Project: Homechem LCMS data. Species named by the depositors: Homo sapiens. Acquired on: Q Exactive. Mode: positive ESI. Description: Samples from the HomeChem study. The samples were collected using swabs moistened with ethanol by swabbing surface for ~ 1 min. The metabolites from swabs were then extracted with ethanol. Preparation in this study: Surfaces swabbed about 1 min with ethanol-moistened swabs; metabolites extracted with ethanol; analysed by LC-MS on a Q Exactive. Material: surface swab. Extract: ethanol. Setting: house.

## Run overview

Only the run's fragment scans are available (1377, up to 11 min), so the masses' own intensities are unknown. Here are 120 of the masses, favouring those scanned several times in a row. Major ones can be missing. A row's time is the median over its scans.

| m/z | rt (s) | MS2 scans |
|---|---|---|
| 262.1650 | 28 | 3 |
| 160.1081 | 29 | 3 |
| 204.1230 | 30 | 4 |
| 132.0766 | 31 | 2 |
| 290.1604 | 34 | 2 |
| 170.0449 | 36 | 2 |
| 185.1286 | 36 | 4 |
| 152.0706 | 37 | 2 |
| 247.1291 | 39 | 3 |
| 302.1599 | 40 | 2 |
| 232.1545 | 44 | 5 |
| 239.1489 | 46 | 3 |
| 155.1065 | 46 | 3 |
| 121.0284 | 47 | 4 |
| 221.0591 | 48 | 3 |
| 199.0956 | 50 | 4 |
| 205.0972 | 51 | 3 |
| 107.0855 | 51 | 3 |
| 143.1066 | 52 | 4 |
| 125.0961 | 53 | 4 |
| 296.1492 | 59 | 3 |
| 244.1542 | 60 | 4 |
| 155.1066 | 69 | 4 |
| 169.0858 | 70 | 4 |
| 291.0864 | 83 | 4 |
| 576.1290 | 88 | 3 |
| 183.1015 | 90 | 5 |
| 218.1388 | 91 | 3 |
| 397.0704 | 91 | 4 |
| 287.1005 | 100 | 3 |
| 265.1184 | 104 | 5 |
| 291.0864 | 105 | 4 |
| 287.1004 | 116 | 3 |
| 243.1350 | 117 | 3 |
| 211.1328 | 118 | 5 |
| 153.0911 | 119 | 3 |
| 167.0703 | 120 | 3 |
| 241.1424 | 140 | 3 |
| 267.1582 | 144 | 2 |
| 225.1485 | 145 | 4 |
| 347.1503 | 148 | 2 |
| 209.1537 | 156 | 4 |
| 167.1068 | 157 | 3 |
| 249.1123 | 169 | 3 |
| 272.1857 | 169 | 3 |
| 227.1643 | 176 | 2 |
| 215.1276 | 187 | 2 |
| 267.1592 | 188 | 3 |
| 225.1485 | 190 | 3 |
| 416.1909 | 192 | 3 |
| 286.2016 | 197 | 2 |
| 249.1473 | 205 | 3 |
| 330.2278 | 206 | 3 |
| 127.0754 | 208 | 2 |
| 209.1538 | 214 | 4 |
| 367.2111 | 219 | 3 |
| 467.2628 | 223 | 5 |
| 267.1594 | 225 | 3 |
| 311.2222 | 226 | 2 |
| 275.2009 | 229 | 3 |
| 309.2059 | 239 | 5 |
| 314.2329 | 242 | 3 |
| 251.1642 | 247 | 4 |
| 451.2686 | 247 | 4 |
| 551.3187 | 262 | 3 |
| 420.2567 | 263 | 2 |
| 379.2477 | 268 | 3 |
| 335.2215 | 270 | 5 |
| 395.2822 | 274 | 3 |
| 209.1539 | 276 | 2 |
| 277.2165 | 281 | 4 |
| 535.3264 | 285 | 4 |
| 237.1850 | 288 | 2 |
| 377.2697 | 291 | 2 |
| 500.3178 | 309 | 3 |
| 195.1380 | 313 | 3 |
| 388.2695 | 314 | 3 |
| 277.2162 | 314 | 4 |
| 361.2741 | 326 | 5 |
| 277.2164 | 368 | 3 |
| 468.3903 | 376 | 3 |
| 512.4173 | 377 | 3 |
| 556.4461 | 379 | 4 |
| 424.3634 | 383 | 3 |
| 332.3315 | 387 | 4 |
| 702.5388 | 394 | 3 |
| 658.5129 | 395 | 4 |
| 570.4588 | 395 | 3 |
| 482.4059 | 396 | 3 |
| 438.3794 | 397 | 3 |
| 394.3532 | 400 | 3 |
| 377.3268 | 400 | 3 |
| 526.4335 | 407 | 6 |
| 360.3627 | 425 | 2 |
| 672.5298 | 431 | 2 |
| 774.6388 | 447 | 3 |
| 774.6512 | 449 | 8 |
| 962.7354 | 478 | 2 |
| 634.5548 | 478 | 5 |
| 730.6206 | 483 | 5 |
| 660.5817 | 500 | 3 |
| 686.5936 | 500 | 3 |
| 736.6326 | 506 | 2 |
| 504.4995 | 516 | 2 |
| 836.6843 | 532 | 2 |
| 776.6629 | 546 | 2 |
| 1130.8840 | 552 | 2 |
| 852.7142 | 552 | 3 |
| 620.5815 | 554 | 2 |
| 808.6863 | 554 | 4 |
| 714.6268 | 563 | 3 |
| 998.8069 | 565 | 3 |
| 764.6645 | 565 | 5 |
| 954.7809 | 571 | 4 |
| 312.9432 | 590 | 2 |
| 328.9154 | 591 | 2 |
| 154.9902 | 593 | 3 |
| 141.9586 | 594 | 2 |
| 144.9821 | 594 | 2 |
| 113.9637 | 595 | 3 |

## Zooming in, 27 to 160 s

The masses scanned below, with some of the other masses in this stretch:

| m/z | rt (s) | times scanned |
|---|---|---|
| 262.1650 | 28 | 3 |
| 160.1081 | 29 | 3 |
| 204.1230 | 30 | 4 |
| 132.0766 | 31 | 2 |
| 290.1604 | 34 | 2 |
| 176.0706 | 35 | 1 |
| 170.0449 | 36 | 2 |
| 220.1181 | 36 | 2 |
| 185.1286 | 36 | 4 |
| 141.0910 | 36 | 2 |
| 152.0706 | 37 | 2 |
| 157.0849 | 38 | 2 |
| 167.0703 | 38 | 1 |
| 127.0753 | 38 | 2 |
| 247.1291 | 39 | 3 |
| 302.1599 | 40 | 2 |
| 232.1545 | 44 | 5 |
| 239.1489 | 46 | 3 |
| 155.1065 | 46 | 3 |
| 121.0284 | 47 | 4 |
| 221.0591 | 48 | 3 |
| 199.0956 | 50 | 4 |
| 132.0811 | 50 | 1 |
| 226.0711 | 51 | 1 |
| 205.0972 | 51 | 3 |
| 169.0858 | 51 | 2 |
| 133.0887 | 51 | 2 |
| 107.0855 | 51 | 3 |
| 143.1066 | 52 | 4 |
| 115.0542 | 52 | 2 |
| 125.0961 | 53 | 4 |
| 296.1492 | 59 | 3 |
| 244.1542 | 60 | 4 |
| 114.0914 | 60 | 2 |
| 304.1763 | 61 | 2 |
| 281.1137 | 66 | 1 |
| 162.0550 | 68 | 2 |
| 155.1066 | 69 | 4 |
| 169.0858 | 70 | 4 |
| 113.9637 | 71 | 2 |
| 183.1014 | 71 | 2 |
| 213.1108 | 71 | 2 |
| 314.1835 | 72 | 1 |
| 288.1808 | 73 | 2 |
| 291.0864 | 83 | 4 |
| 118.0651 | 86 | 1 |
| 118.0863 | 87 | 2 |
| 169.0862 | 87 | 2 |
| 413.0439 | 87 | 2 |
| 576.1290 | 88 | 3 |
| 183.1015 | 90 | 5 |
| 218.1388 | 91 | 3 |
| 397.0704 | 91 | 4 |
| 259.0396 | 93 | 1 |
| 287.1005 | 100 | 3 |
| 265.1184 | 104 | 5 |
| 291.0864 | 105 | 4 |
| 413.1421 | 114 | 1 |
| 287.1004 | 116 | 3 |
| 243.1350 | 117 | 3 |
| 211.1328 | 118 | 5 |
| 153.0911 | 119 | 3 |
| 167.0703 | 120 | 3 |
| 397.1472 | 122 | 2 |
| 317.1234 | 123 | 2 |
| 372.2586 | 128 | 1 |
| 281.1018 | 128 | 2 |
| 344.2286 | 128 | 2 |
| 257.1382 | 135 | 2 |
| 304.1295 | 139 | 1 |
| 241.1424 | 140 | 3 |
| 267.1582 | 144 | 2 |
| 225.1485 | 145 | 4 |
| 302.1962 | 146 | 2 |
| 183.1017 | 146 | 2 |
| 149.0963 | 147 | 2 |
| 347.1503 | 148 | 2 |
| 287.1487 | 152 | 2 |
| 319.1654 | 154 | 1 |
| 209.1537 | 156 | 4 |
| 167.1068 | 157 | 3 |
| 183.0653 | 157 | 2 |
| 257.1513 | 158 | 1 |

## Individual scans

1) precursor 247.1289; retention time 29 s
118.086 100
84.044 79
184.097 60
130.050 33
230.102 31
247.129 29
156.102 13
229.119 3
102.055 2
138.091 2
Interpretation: Likely gamma-glutamylvaline, CC(C)C(NC(=O)CCC(N)C(=O)O)C(=O)O (C10H18N2O5, [M+H]+).
Fragment ions:
  247.129 C10H19N2O5+ (precursor)
  230.102 C10H16NO5+
  184.097 C9H14NO3+
  156.102 C8H14NO2+
  130.050 C5H8NO3+
  118.086 C5H12NO2+
  84.044 C4H6NO+
Ranked candidates for C10H18N2O5 [M+H]+:
  gamma-glutamylvaline, CC(C)C(NC(=O)CCC(N)C(=O)O)C(=O)O 0.72
  2-amino-5-[[(1S)-1-carboxybutyl]amino]-5-oxopentanoic acid, CCCC(NC(=O)CCC(N)C(=O)O)C(=O)O 0.08
  other 0.20

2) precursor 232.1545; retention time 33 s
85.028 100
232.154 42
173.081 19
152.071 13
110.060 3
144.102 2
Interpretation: Fragments are those of a acylcarnitine. Mass fits CAR 4:0, C11H21NO4, as [M+H]+.
Fragment ions:
  232.154 C11H22NO4+ (precursor)
  173.081 C8H13O4+
  152.071 C8H10NO2+
  85.028 C4H5O2+

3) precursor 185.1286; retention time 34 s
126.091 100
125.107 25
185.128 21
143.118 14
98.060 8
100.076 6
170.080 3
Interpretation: Composition C9H17N2O2+; not identified further. Likely class: Pyrrolidines.
Fragment ions:
  185.128 C9H17N2O2+ (precursor)
  143.118 C7H15N2O+
  126.091 C7H12NO+
  125.107 C7H13N2+
  100.076 C5H10NO+
  98.060 C5H8NO+

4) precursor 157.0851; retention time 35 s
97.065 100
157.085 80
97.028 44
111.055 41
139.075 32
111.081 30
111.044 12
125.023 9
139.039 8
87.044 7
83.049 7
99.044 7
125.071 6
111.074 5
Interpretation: Losses from the precursor: H2O to 139.075, CH2O2 to 111.081, C2H6O to 111.044, C2H4O2 to 97.065. Small ions: 125.071 C6H9N2O+, 111.081 C7H11O+, 111.055 C5H7N2O+, 111.044 C6H7O2+, 99.044 C5H7O2+, 97.065 C6H9O+, 97.028 C5H5O2+, 87.044 C4H7O2+, 83.049 C5H7O+. Formula: undetermined. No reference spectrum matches.

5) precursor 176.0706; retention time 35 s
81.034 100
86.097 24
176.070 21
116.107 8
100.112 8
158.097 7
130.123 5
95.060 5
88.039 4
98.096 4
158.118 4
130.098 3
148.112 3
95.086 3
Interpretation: Ion formula probably C10H10NO2+.
Fragment ions:
  176.070 C10H10NO2+ (precursor)
  88.039 C3H6NO2+
  81.034 C5H5O+

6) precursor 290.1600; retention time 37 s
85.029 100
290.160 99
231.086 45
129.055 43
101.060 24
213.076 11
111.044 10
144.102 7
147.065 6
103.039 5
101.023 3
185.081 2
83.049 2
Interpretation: acylcarnitine; CAR 6:1;O2; C13H23NO6; [M+H]+.
Fragment ions:
  290.160 C13H24NO6+ (precursor)
  231.086 C10H15O6+
  213.076 C10H13O5+
  147.065 C6H11O4+
  144.102 C7H14NO2+
  129.055 C6H9O3+
  111.044 C6H7O2+
  103.039 C4H7O3+
  101.060 C5H9O2+
  85.029 C4H5O2+

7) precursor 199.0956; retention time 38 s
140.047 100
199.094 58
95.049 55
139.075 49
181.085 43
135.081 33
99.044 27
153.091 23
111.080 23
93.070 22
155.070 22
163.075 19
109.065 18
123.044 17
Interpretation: Losses from the precursor: H2O to 181.085, CH2O2 to 153.091, C2H4O2 to 139.075, CH2O2 + H2O to 135.081. Small ions: 155.070 C8H11O3+, 135.081 C9H11O+, 123.044 C7H7O2+, 111.080 C7H11O+, 109.065 C7H9O+, 99.044 C5H7O2+, 95.049 C6H7O+, 93.070 C7H9+. Formula: undetermined. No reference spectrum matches.

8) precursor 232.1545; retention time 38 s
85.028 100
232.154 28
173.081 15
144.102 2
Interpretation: Composition C11H22NO4+; not identified further.
Fragment ions:
  232.154 C11H22NO4+ (precursor)
  173.081 C8H13O4+
  85.028 C4H5O2+

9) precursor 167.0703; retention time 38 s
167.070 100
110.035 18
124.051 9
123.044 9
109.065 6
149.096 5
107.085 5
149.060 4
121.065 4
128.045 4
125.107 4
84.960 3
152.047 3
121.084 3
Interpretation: C9H11O3+; most likely C9H10O3 as [M+H]+. No structure assigned.
Fragment ions:
  167.070 C9H11O3+ (precursor)
  152.047 C8H8O3+•
  149.060 C9H9O2+
  124.051 C7H8O2+•
  123.044 C7H7O2+
  121.065 C8H9O+
  109.065 C7H9O+

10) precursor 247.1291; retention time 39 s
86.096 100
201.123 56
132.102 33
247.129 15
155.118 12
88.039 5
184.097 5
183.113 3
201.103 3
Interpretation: C10H19N2O5+; most likely C10H18N2O5 as [M+H]+. No structure assigned.
Fragment ions:
  247.129 C10H19N2O5+ (precursor)
  201.123 C9H17N2O3+
  184.097 C9H14NO3+
  155.118 C8H15N2O+
  132.102 C6H14NO2+
  88.039 C3H6NO2+
  86.096 C5H12N+
Ranked candidates for C10H18N2O5 [M+H]+:
  beta-Aspartylleucine, CC(C)CC(NC(=O)CC(N)C(=O)O)C(=O)O 0.43
  Asp-Ile, CCC(C)C(NC(=O)C(N)CC(=O)O)C(=O)O 0.03
  other 0.54

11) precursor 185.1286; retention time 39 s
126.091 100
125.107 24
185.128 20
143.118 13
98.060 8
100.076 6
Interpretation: Composition C9H17N2O2+; not identified further. Likely class: Pyrrolidines.
Fragment ions:
  185.128 C9H17N2O2+ (precursor)
  143.118 C7H15N2O+
  126.091 C7H12NO+
  125.107 C7H13N2+
  100.076 C5H10NO+
  98.060 C5H8NO+

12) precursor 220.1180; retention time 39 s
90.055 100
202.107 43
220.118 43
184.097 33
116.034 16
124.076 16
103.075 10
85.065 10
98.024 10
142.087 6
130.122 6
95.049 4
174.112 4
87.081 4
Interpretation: pantothenic acid, C9H17NO5, [M+H]+, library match (level 2). SMILES CC(C)(CO)C(O)C(=O)NCCC(=O)O.
Fragment ions:
  220.118 C9H18NO5+ (precursor)
  202.107 C9H16NO4+
  184.097 C9H14NO3+
  174.112 C8H16NO3+
  142.087 C7H12NO2+
  124.076 C7H10NO+
  116.034 C4H6NO3+
  103.075 C5H11O2+
  98.024 C4H4NO2+
  95.049 C6H7O+
  90.055 C3H8NO2+
  87.081 C5H11O+
  85.065 C5H9O+

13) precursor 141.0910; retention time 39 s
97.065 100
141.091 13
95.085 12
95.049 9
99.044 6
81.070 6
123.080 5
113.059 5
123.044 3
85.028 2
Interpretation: Composition C8H13O2+; not identified further.
Fragment ions:
  141.091 C8H13O2+ (precursor)
  123.080 C8H11O+
  113.059 C6H9O2+
  99.044 C5H7O2+
  97.065 C6H9O+
  95.085 C7H11+
  95.049 C6H7O+
  81.070 C6H9+

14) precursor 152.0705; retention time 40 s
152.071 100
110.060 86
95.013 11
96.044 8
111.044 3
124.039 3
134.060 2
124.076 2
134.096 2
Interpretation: Composition C8H10NO2+; not identified further.
Fragment ions:
  152.071 C8H10NO2+ (precursor)
  111.044 C6H7O2+
  110.060 C6H8NO+
  96.044 C5H6NO+
  95.013 C5H3O2+

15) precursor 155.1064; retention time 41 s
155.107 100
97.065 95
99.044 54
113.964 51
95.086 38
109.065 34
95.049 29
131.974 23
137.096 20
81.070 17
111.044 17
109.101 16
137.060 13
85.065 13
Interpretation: C9H15O2+; most likely C9H14O2 as [M+H]+. No structure assigned.
Fragment ions:
  155.107 C9H15O2+ (precursor)
  137.096 C9H13O+
  111.044 C6H7O2+
  109.101 C8H13+
  109.065 C7H9O+
  99.044 C5H7O2+
  97.065 C6H9O+
  95.086 C7H11+
  95.049 C6H7O+
  85.065 C5H9O+
  81.070 C6H9+

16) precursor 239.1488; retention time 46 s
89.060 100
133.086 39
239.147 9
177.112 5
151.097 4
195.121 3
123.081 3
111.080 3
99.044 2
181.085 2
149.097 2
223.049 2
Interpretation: Likely pentaethylene glycol, OCCOCCOCCOCCOCCO (C10H22O6, [M+H]+). Likely class: Organooxygen compounds.
Fragment ions:
  239.147 C10H23O6+ (precursor)
  177.112 C8H17O4+
  151.097 C6H15O4+
  133.086 C6H13O3+
  89.060 C4H9O2+
Ranked candidates for C10H22O6 [M+H]+:
  pentaethylene glycol, OCCOCCOCCOCCOCCO 0.87
  other 0.13

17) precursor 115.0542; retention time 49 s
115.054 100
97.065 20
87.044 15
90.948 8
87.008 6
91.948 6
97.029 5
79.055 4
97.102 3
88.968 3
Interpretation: Formula: undetermined. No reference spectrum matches.

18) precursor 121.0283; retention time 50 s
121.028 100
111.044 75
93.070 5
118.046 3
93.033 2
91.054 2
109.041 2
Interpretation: Composition C7H5O2+; not identified further.

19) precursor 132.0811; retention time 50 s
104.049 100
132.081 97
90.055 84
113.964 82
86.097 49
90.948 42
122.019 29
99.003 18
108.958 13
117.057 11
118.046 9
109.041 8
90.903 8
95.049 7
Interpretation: Ion formula probably C9H10N+. May be an in-source fragment.

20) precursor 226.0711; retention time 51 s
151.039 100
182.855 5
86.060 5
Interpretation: Ion formula probably C10H12NO5+. Likely class: Carboxylic acids and derivatives.
Fragment ions:
  151.039 C8H7O3+
  86.060 C4H8NO+

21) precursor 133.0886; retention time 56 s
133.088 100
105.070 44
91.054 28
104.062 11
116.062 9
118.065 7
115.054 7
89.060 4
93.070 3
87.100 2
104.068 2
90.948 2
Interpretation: Losses from the precursor: NH3 to 116.062. Small ions: 118.065 C8H8N+, 105.070 C8H9+, 93.070 C7H9+, 91.054 C7H7+. Formula: undetermined. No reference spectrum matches.

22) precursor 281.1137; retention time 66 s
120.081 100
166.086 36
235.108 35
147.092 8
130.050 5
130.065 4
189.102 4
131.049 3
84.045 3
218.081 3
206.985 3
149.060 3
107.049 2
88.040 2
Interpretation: Tentatively beta-aspartyl-phenylalanine, NC(CC(=O)NC(Cc1ccccc1)C(=O)O)C(=O)O (C13H16N2O5, [M+H]+).
Fragment ions:
  235.108 C12H15N2O3+
  189.102 C11H13N2O+
  166.086 C9H12NO2+
  147.092 C9H11N2+
  130.065 C9H8N+
  130.050 C5H8NO3+
  120.081 C8H10N+
Ranked candidates for C13H16N2O5 [M+H]+:
  beta-aspartyl-phenylalanine, NC(CC(=O)NC(Cc1ccccc1)C(=O)O)C(=O)O 0.51
  Asp-Phe, NC(CC(=O)O)C(=O)NC(Cc1ccccc1)C(=O)O 0.06
  other 0.43

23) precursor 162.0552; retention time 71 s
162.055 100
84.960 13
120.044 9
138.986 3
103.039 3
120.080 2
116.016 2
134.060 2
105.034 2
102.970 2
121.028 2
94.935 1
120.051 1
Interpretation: Composition C9H8NO2+; not identified further.

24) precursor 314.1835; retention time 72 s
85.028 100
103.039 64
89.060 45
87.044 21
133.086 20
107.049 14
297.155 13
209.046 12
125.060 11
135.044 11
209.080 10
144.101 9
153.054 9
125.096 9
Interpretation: Small ions: 125.096 C8H13O+, 125.060 C7H9O2+, 107.049 C7H7O+, 103.039 C4H7O3+, 89.060 C4H9O2+, 87.044 C4H7O2+, 85.028 C4H5O2+. Formula: undetermined. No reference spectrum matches.

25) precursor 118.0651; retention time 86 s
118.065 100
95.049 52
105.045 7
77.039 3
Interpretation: Ion formula probably C8H8N+.

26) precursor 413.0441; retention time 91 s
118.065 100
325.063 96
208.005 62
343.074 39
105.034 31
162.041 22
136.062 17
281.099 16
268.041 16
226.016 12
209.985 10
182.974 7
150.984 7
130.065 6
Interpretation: Likely iron adduct ion: FeC18H17N2O6+.

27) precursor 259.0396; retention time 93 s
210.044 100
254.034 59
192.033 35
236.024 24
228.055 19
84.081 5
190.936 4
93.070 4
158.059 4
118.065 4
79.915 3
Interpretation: Reads as metal adduct ion.

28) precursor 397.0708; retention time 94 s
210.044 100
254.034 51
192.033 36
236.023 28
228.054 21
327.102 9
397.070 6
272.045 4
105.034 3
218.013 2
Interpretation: Ranked ion formulas (unconfirmed): C16H17N2O8S+, score 0.22. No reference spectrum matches.

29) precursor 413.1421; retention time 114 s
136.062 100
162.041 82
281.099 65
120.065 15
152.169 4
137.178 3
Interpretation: Likely N6-Threonylcarbamoyladenosine, CC(O)C(NC(=O)Nc1ncnc2c1ncn2C1OC(CO)C(O)C1O)C(=O)O (C15H20N6O8, [M+H]+).
Fragment ions:
  281.099 C10H13N6O4+
  162.041 C6H4N5O+
  136.062 C5H6N5+ protonated adenine
  120.065 C4H10NO3+
Ranked candidates for C15H20N6O8 [M+H]+:
  N6-Threonylcarbamoyladenosine, CC(O)C(NC(=O)Nc1ncnc2c1ncn2C1OC(CO)C(O)C1O)C(=O)O 0.76
  other 0.24

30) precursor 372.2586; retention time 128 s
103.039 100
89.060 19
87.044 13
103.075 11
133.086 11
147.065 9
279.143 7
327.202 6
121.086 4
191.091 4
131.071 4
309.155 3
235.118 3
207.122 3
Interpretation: C16H38NO8+; most likely C16H34O8 as [M+NH4]+. No structure assigned.
Fragment ions:
  327.202 C14H31O8+
  191.091 C8H15O5+
  147.065 C6H11O4+
  133.086 C6H13O3+
  121.086 C5H13O3+
  103.075 C5H11O2+
  103.039 C4H7O3+
  89.060 C4H9O2+
  87.044 C4H7O2+
Ranked candidates for C16H34O8 [M+NH4]+:
  CCOCCOCCOCCOCCOCCOCCOCCO 0.13
  other 0.87

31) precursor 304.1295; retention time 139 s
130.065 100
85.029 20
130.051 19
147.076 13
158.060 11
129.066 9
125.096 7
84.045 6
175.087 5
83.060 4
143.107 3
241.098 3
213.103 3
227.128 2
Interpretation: Likely indol-3-ylacetylglutamine, NC(=O)CCC(NC(=O)Cc1c[nH]c2ccccc12)C(=O)O (C15H17N3O4, [M+H]+).
Fragment ions:
  175.087 C10H11N2O+
  158.060 C10H8NO+
  147.076 C5H11N2O3+
  130.065 C9H8N+ indolylmethyl (quinolinium)
  130.051 C5H8NO3+
  129.066 C5H9N2O2+
  125.096 C8H13O+
  85.029 C4H5O2+
  84.045 C4H6NO+
Ranked candidates for C15H17N3O4 [M+H]+:
  indol-3-ylacetylglutamine, NC(=O)CCC(NC(=O)Cc1c[nH]c2ccccc12)C(=O)O 0.71
  other 0.29

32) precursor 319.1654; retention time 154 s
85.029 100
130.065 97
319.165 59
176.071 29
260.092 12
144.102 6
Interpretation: C17H23N2O4+; most likely C17H22N2O4 as [M+H]+. No structure assigned.
Fragment ions:
  319.165 C17H23N2O4+ (precursor)
  260.092 C14H14NO4+
  176.071 C10H10NO2+
  144.102 C7H14NO2+
  130.065 C9H8N+
  85.029 C4H5O2+
Ranked candidates for C17H22N2O4 [M+H]+:
  C[N+](C)(C)CC(CC(=O)[O-])OC(=O)Cc1c[nH]c2ccccc12 0.48
  other 0.52

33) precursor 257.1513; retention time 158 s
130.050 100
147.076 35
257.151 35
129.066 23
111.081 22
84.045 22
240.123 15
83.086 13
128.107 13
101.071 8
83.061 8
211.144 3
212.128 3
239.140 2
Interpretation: C12H21N2O4+; most likely C12H20N2O4 as [M+H]+. No structure assigned. Likely class: Carboxylic acids and derivatives.
Fragment ions:
  257.151 C12H21N2O4+ (precursor)
  240.123 C12H18NO4+
  147.076 C5H11N2O3+
  130.050 C5H8NO3+
  129.066 C5H9N2O2+
  128.107 C7H14NO+
  111.081 C7H11O+
  101.071 C4H9N2O+
  84.045 C4H6NO+
  83.086 C6H11+
  83.061 C4H7N2+
Ranked candidates for C12H20N2O4 [M+H]+:
  N(2)-[(2E)-3-methylhex-2-enoyl]-glutamine, CCCC(C)=CC(=O)NC(CCC(N)=O)C(=O)O 0.17
  5-amino-2-(hept-2-enoylamino)-5-oxopentanoic acid, CCCCC=CC(=O)NC(CCC(N)=O)C(=O)O (in silico) 0.06
  other 0.77

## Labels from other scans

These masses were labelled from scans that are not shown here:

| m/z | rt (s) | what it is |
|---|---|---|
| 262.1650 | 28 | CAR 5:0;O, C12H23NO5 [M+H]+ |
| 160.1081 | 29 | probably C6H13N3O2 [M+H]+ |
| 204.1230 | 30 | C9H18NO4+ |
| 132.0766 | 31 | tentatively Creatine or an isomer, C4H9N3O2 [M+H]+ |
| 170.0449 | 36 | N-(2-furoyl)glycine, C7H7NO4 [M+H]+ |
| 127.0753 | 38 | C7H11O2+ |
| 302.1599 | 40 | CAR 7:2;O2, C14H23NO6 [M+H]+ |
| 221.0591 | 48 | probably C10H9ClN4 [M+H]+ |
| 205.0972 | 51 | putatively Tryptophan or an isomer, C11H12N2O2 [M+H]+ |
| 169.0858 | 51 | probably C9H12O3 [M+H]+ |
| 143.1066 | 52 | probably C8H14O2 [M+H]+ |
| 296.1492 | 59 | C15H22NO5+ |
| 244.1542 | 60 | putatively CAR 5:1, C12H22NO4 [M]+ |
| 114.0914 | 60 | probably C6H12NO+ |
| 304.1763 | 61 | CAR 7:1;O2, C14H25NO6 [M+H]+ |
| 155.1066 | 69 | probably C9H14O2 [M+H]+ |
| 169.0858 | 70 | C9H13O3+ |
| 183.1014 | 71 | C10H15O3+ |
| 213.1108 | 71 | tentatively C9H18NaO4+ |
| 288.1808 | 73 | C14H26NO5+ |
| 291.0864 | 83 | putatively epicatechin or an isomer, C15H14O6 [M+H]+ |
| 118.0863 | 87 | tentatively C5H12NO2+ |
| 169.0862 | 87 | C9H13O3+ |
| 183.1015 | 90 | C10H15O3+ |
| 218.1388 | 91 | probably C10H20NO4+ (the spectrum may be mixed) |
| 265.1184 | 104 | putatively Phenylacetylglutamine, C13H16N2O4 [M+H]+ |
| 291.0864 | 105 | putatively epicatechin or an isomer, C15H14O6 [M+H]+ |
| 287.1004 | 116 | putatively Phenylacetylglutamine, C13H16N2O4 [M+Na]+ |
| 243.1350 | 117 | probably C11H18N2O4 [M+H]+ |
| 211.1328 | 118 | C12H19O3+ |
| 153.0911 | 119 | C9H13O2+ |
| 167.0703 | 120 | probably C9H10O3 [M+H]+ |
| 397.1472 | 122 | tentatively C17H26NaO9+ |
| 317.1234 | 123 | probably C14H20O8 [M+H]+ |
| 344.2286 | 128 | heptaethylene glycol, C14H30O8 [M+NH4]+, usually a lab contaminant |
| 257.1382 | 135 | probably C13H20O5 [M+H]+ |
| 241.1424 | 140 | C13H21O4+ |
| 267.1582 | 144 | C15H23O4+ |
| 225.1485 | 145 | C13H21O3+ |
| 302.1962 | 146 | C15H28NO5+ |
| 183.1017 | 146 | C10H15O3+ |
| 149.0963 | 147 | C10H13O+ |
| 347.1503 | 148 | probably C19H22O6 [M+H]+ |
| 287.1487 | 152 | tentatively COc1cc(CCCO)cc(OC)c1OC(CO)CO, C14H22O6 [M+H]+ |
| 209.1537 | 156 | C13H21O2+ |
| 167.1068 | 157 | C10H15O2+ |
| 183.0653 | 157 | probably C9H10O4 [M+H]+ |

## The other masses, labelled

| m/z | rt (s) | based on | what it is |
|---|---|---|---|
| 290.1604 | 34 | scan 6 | CAR 6:1;O2, C13H23NO6 [M+H]+ |
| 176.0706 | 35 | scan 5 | tentatively C10H10NO2+ |
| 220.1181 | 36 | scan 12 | putatively pantothenic acid, C9H17NO5 [M+H]+ |
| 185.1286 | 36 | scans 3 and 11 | C9H17N2O2+ |
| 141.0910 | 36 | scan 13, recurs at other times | C8H13O2+ (perhaps background, or a peak's tail) |
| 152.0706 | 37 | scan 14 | C8H10NO2+ |
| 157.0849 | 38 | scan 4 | unassigned |
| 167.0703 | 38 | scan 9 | probably C9H10O3 [M+H]+ |
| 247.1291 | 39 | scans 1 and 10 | likely gamma-glutamylvaline, C10H18N2O5 [M+H]+ |
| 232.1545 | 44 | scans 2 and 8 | CAR 4:0, C11H21NO4 [M+H]+ |
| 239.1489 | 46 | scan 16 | likely pentaethylene glycol, C10H22O6 [M+H]+, usually a lab contaminant |
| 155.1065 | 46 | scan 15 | probably C9H14O2 [M+H]+ |
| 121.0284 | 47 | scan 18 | probably C7H5O2+ |
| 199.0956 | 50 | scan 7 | unassigned |
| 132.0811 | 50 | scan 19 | tentatively C9H10N+ |
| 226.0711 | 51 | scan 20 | tentatively C10H12NO5+ |
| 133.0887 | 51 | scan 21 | unassigned |
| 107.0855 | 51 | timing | probably [M+H-2H2O]+ of the molecule that gives 143.1066 (C8H14O2) |
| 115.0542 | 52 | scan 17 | unassigned |
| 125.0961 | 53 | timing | probably [M+H-H2O]+ of the molecule that gives 143.1066 (C8H14O2) |
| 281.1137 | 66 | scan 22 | tentatively beta-aspartyl-phenylalanine, C13H16N2O5 [M+H]+ |
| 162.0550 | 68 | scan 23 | probably C9H8NO2+ |
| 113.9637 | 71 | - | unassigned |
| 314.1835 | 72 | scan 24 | unassigned |
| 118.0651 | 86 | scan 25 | tentatively C8H8N+ |
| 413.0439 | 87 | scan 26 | probably an iron adduct ion |
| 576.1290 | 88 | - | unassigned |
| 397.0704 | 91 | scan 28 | unassigned |
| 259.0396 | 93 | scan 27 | probably a metal adduct ion |
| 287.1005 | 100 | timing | probably [M+Na]+ of the molecule that gives 265.1184 (putatively Phenylacetylglutamine) |
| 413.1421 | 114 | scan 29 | likely N6-Threonylcarbamoyladenosine, C15H20N6O8 [M+H]+ |
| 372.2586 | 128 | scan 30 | probably C16H34O8 [M+NH4]+ |
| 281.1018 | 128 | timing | probably [M+H-2H2O]+ of the molecule that gives 317.1234 (C14H20O8) |
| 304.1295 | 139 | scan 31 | likely indol-3-ylacetylglutamine, C15H17N3O4 [M+H]+ |
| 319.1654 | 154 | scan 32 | probably C17H22N2O4 [M+H]+ |
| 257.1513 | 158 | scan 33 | probably C12H20N2O4 [M+H]+ |

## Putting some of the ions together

- At 52 s, 3 masses probably come from one molecule, C8H14O2: 143.1066 [M+H]+, 125.0961 [M+H-H2O]+ and 107.0855 [M+H-2H2O]+.
- At 104 s, 2 masses probably come from one molecule, putatively Phenylacetylglutamine (C13H16N2O4): 265.1184 [M+H]+ and 287.1005 [M+Na]+.
- At 123 s, 2 masses probably come from one molecule, C14H20O8: 317.1234 [M+H]+ and 281.1018 [M+H-2H2O]+.